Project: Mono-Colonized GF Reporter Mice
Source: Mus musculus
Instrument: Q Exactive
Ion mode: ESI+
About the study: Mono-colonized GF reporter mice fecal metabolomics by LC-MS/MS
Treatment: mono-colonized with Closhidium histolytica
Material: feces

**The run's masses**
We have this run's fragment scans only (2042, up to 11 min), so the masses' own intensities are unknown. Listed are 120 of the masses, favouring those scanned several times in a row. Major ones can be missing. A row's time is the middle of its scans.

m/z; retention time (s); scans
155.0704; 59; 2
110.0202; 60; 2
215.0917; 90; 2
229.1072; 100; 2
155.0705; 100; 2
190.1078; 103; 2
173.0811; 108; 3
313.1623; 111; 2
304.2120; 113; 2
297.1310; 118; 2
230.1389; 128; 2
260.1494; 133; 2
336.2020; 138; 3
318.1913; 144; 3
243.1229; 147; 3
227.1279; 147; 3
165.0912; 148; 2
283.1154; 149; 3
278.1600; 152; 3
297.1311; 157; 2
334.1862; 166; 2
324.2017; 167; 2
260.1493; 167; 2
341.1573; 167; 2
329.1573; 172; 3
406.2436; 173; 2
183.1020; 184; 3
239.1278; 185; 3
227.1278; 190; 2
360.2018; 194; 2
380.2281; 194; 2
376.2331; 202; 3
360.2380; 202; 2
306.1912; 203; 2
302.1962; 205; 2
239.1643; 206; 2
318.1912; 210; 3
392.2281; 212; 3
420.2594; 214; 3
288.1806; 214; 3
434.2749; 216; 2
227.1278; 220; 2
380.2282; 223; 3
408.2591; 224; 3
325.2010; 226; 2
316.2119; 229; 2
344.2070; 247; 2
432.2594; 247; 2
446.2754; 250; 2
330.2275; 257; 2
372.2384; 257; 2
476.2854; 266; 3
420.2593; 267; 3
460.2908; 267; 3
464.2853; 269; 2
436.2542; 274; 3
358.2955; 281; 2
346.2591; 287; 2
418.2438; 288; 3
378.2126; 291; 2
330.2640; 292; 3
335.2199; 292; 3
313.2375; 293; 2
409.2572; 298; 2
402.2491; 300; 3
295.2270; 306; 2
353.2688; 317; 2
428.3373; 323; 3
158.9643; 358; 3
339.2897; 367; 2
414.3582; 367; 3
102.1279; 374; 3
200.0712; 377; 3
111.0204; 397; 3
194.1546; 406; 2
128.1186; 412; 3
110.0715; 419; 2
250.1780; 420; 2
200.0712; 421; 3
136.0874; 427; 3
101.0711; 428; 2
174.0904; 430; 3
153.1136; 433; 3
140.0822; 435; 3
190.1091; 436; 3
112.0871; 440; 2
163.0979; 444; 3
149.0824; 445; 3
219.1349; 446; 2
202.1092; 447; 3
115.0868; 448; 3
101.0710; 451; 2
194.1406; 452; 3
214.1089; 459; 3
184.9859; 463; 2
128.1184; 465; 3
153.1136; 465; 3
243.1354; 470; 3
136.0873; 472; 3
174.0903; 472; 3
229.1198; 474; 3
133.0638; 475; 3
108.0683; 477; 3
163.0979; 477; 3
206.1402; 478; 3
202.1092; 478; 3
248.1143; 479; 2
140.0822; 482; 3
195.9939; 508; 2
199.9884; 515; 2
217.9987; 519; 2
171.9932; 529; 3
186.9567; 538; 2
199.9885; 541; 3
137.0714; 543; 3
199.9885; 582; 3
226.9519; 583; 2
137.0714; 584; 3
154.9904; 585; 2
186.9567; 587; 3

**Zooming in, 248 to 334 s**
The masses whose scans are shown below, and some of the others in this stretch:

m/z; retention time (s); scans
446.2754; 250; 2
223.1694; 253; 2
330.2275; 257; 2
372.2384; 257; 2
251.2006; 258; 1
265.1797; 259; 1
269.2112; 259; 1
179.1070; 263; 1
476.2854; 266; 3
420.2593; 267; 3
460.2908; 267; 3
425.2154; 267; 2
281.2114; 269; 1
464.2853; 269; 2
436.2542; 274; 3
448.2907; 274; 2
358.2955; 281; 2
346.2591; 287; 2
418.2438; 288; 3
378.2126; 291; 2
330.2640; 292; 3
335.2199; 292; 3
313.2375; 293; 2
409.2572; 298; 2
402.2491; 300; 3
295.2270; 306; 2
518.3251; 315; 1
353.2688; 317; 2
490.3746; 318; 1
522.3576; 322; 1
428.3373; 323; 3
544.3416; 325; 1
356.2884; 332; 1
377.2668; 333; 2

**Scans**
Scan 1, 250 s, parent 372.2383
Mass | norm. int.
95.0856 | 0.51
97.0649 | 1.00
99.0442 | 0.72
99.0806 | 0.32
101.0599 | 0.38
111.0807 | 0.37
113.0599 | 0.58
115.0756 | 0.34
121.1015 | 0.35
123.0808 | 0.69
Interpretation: Ion C19H34NO6+, likely [M+NH4]+ of C19H30O6; structure open. Estimated probability 0.89.
Assigned peaks: m/z 95.0856 C7H11+ | m/z 97.0649 C6H9O+ | m/z 99.0442 C5H7O2+ | m/z 99.0806 C6H11O+ | m/z 101.0599 C5H9O2+ | m/z 111.0807 C7H11O+ | m/z 113.0599 C6H9O2+ | m/z 115.0756 C6H11O2+

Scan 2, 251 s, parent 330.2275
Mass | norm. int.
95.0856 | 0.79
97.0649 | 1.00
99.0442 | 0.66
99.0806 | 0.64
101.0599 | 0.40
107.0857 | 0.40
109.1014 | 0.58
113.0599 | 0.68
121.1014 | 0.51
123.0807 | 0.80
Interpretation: Ion C17H32NO5+, likely [M+NH4]+ of C17H28O5; structure open. Estimated probability 0.96.
Assigned peaks: m/z 95.0856 C7H11+ | m/z 97.0649 C6H9O+ | m/z 99.0442 C5H7O2+ | m/z 99.0806 C6H11O+ | m/z 101.0599 C5H9O2+ | m/z 107.0857 C8H11+ | m/z 109.1014 C8H13+ | m/z 113.0599 C6H9O2+

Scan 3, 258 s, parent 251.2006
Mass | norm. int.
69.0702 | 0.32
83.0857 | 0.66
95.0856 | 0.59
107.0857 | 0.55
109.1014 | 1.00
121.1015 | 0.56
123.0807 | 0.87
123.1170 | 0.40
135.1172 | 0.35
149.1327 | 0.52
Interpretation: The ion is C16H27O2+. Estimated probability 1.00.
Assigned peaks: m/z 69.0702 C5H9+ | m/z 83.0857 C6H11+ | m/z 95.0856 C7H11+ | m/z 107.0857 C8H11+ | m/z 109.1014 C8H13+ | m/z 123.1170 C9H15+ | m/z 135.1172 C10H15+ | m/z 149.1327 C11H17+

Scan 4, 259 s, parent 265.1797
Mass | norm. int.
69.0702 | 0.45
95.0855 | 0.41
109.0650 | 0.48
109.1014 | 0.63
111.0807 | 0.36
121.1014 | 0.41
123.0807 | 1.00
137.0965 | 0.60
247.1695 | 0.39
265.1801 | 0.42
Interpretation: The ion is C16H25O3+. Estimated probability 0.97.
Assigned peaks: m/z 69.0702 C5H9+ | m/z 95.0855 C7H11+ | m/z 109.0650 C7H9O+ | m/z 109.1014 C8H13+ | m/z 111.0807 C7H11O+ | m/z 247.1695 C16H23O2+ loss of H2O | m/z 265.1801 C16H25O3+ precursor

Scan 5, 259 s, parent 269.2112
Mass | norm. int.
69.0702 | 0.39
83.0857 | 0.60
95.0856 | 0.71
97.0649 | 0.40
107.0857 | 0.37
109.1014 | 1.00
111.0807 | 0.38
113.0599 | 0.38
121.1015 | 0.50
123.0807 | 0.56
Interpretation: Ion C16H29O3+, likely [M+H]+ of C16H28O3; structure open. Estimated probability 0.83.
Assigned peaks: m/z 69.0702 C5H9+ | m/z 83.0857 C6H11+ | m/z 95.0856 C7H11+ | m/z 97.0649 C6H9O+ | m/z 107.0857 C8H11+ | m/z 109.1014 C8H13+ | m/z 111.0807 C7H11O+ | m/z 113.0599 C6H9O2+

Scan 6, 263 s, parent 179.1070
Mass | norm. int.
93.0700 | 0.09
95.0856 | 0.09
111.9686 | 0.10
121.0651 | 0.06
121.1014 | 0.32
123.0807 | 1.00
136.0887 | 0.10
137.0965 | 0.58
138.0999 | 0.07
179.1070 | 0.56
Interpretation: Ion C11H15O2+, likely [M+H]+ of C11H14O2; structure open. Estimated probability 0.70.
Structure candidates, most likely first: CC1=CC(=O)CC(C)(C)C1=CC=O as [M+H]+ (6%) | Loliolide, CC1(C)CC(O)CC2(C)OC(=O)C=C12 as [M+H-H2O]+ (4%) | something else (90%)
Assigned peaks: m/z 93.0700 C7H9+ loss of C4H6O2 | m/z 95.0856 C7H11+ loss of C4H4O2 | m/z 121.0651 C8H9O+ loss of C3H6O | m/z 136.0887 C9H12O+• | m/z 179.1070 C11H15O2+ precursor

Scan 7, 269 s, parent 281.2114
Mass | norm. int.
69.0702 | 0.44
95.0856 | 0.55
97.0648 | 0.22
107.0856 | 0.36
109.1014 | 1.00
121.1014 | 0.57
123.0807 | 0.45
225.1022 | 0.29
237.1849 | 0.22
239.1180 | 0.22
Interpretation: The ion is C17H29O3+. Estimated probability 1.00.
Assigned peaks: m/z 69.0702 C5H9+ | m/z 95.0856 C7H11+ | m/z 97.0648 C6H9O+ | m/z 107.0856 C8H11+ | m/z 109.1014 C8H13+ | m/z 237.1849 C15H25O2+ loss of C2H4O

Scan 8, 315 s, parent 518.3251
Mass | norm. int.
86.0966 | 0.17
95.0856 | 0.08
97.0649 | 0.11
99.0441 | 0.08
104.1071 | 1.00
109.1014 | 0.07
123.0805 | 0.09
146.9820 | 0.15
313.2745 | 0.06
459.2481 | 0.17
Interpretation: [M+Na]+ of C24H50NO7P. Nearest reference: LPC 16:0; the fit is partial. Class: lysophosphatidylcholine.
Assigned peaks: m/z 86.0966 C5H12N+ | m/z 95.0856 C7H11+ | m/z 104.1071 C5H14NO+ | m/z 109.1014 C8H13+ | m/z 146.9820 C2H5NaO4P+ | m/z 313.2745 C19H37O3+ | m/z 459.2481 C21H41NaO7P+ loss of C3H9N

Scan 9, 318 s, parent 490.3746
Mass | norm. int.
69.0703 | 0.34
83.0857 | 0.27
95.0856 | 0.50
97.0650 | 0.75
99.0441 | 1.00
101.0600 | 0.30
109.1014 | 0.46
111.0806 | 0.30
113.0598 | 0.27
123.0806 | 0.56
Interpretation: Ion C26H52NO7+, likely [M+NH4]+ of C26H48O7; structure open. Estimated probability 0.83.
Assigned peaks: m/z 69.0703 C5H9+ | m/z 83.0857 C6H11+ | m/z 95.0856 C7H11+ | m/z 97.0650 C6H9O+ | m/z 99.0441 C5H7O2+ | m/z 101.0600 C5H9O2+ | m/z 109.1014 C8H13+ | m/z 111.0806 C7H11O+ | m/z 113.0598 C6H9O2+

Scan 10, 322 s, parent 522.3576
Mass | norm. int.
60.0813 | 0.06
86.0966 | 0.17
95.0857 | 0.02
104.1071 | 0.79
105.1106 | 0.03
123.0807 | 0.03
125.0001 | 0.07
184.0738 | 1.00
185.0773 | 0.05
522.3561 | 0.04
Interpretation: LPC 18:1, C26H52NO7P, [M+H]+; lysophosphatidylcholine by its class-specific fragments.
Assigned peaks: m/z 60.0813 C3H10N+ | m/z 86.0966 C5H12N+ | m/z 104.1071 C5H14NO+ | m/z 125.0001 C2H6O4P+ | m/z 184.0738 C5H15NO4P+ | m/z 522.3561 C26H53NO7P+ precursor

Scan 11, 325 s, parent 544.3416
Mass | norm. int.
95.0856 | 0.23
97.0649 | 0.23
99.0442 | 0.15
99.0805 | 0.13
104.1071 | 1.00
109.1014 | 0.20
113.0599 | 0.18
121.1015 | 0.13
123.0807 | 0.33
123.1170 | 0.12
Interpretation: Comes out with scan 10, and together they fit one molecule, C26H52NO7P, as [M+H]+ there and [M+Na]+ here. The ion is then C26H52NNaO7P+.
Assigned peaks: m/z 95.0856 C7H11+ | m/z 97.0649 C6H9O+ | m/z 99.0442 C5H7O2+ | m/z 99.0805 C6H11O+ | m/z 104.1071 C5H14NO+ | m/z 109.1014 C8H13+ | m/z 113.0599 C6H9O2+ | m/z 123.1170 C9H15+

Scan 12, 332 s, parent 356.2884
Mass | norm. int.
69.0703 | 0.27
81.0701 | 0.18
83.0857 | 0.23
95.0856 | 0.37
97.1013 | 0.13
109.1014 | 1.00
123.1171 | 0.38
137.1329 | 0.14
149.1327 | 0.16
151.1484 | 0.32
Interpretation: Ion C21H39O4+, likely [M+H]+ of C21H38O4; structure open. What was isolated is the M+1 isotope of that ion. Estimated probability 0.86.

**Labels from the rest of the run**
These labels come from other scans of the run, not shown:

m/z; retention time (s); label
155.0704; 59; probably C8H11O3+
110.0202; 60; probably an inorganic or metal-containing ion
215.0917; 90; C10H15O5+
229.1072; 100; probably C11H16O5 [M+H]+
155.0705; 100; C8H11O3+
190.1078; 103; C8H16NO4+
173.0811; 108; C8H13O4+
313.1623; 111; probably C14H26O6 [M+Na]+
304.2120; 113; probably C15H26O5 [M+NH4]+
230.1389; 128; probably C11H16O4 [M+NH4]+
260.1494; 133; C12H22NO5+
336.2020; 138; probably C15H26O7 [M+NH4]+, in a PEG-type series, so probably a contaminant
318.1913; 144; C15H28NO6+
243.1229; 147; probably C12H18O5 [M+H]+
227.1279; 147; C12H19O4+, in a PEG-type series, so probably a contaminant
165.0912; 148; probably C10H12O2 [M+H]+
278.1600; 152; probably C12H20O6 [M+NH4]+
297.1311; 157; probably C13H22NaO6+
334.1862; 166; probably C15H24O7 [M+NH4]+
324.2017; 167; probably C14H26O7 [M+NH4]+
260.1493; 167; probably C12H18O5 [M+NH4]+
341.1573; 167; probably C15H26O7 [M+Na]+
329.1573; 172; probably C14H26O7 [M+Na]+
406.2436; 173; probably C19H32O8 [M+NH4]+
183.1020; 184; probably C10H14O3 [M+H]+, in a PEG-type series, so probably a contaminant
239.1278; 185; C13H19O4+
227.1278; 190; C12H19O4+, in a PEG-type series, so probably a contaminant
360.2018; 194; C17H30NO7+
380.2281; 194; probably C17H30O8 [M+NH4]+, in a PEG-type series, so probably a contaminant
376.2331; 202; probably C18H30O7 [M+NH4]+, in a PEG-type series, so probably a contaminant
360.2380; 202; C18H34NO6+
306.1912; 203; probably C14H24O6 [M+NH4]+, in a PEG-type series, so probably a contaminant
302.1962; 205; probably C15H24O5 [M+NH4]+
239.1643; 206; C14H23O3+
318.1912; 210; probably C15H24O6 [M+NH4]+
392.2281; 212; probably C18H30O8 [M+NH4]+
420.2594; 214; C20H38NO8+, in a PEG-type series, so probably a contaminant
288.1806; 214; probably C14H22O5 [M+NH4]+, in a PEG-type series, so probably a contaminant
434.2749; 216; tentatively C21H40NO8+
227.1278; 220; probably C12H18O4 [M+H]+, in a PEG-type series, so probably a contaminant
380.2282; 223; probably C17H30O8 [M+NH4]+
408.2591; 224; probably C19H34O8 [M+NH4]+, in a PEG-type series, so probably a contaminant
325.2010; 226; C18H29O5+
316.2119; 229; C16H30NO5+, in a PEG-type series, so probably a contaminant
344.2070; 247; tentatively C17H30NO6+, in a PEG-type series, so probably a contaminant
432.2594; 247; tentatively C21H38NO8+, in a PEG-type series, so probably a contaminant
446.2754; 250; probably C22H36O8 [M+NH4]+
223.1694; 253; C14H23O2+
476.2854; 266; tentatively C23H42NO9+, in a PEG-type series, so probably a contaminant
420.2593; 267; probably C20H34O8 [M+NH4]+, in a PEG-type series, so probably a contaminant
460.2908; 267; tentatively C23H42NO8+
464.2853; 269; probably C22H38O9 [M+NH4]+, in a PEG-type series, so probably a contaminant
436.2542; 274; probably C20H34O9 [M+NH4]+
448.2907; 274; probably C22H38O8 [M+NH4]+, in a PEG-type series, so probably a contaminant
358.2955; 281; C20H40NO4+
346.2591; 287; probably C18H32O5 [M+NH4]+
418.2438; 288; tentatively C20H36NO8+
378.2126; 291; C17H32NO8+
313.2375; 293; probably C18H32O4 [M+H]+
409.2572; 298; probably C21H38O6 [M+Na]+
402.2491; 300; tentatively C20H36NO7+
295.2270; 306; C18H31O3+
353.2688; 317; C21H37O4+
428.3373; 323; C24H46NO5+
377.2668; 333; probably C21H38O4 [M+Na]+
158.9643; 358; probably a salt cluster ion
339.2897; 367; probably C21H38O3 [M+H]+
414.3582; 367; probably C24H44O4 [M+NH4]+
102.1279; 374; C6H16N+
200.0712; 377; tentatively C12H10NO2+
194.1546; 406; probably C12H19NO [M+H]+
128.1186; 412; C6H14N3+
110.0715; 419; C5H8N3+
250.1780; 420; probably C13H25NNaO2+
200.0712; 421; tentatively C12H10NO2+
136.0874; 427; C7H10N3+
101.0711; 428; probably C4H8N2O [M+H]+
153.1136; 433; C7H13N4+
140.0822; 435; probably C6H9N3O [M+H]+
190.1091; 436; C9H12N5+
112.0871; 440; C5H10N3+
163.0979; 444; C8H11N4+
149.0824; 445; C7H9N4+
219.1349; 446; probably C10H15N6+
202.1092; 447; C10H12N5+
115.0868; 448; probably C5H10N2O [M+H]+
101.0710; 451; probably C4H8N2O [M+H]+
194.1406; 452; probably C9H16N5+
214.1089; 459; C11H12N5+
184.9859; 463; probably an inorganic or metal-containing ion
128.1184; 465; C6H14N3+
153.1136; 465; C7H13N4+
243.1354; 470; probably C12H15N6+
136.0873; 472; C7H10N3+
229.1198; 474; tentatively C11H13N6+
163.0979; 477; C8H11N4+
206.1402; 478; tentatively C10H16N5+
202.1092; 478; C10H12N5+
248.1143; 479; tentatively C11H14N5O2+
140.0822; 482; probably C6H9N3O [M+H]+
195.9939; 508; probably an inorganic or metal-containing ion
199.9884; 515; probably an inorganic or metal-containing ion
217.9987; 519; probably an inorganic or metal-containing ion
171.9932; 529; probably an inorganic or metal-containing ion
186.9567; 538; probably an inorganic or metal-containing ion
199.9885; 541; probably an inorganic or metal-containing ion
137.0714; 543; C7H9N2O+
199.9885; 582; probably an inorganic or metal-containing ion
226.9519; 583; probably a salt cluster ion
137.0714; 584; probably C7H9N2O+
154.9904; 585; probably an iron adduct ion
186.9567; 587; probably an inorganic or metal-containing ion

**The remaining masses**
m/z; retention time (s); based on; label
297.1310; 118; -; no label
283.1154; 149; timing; probably [M+Na]+ of the molecule that gives 278.1600 (C12H20O6)
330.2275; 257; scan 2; probably C17H28O5 [M+NH4]+
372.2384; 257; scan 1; probably C19H30O6 [M+NH4]+
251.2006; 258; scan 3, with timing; probably [M+H-H2O]+ of the molecule that gives 269.2112 (C16H28O3)
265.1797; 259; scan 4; C16H25O3+
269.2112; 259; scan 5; probably C16H28O3 [M+H]+
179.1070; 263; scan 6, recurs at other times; probably C11H14O2 [M+H]+ (perhaps background, or a peak's tail)
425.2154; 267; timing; probably [M+Na]+ of the molecule that gives 420.2593 (C20H34O8), in a PEG-type series, so probably a contaminant
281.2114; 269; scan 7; C17H29O3+
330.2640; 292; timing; probably [M+NH4]+ of the molecule that gives 313.2375 (C18H32O4)
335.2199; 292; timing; probably [M+Na]+ of the molecule that gives 313.2375 (C18H32O4)
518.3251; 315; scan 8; tentatively LPC 16:0 or an isomer, C24H50NO7P [M+Na]+
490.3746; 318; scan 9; probably C26H48O7 [M+NH4]+
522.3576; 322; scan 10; LPC 18:1, C26H52NO7P [M+H]+
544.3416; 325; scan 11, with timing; probably [M+Na]+ of the molecule that gives 522.3576 (LPC 18:1)
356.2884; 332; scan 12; perhaps an isotope peak of C21H39O4+
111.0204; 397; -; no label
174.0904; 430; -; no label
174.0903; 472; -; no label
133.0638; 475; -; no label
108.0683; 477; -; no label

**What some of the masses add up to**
- At 152 s, 2 masses probably come from one molecule, C12H20O6: 278.1600 [M+NH4]+ and 283.1154 [M+Na]+.
- At 259 s, 2 masses probably come from one molecule, C16H28O3: 269.2112 [M+H]+ and 251.2006 [M+H-H2O]+.
- At 267 s, 2 masses probably come from one molecule, C20H34O8, in a PEG-type series, so probably a contaminant: 420.2593 [M+NH4]+ and 425.2154 [M+Na]+.
- At 293 s, 3 masses probably come from one molecule, C18H32O4: 313.2375 [M+H]+, 335.2199 [M+Na]+ and 330.2640 [M+NH4]+.
- At 322 s, 2 masses probably come from one molecule, LPC 18:1 (C26H52NO7P): 522.3576 [M+H]+ and 544.3416 [M+Na]+.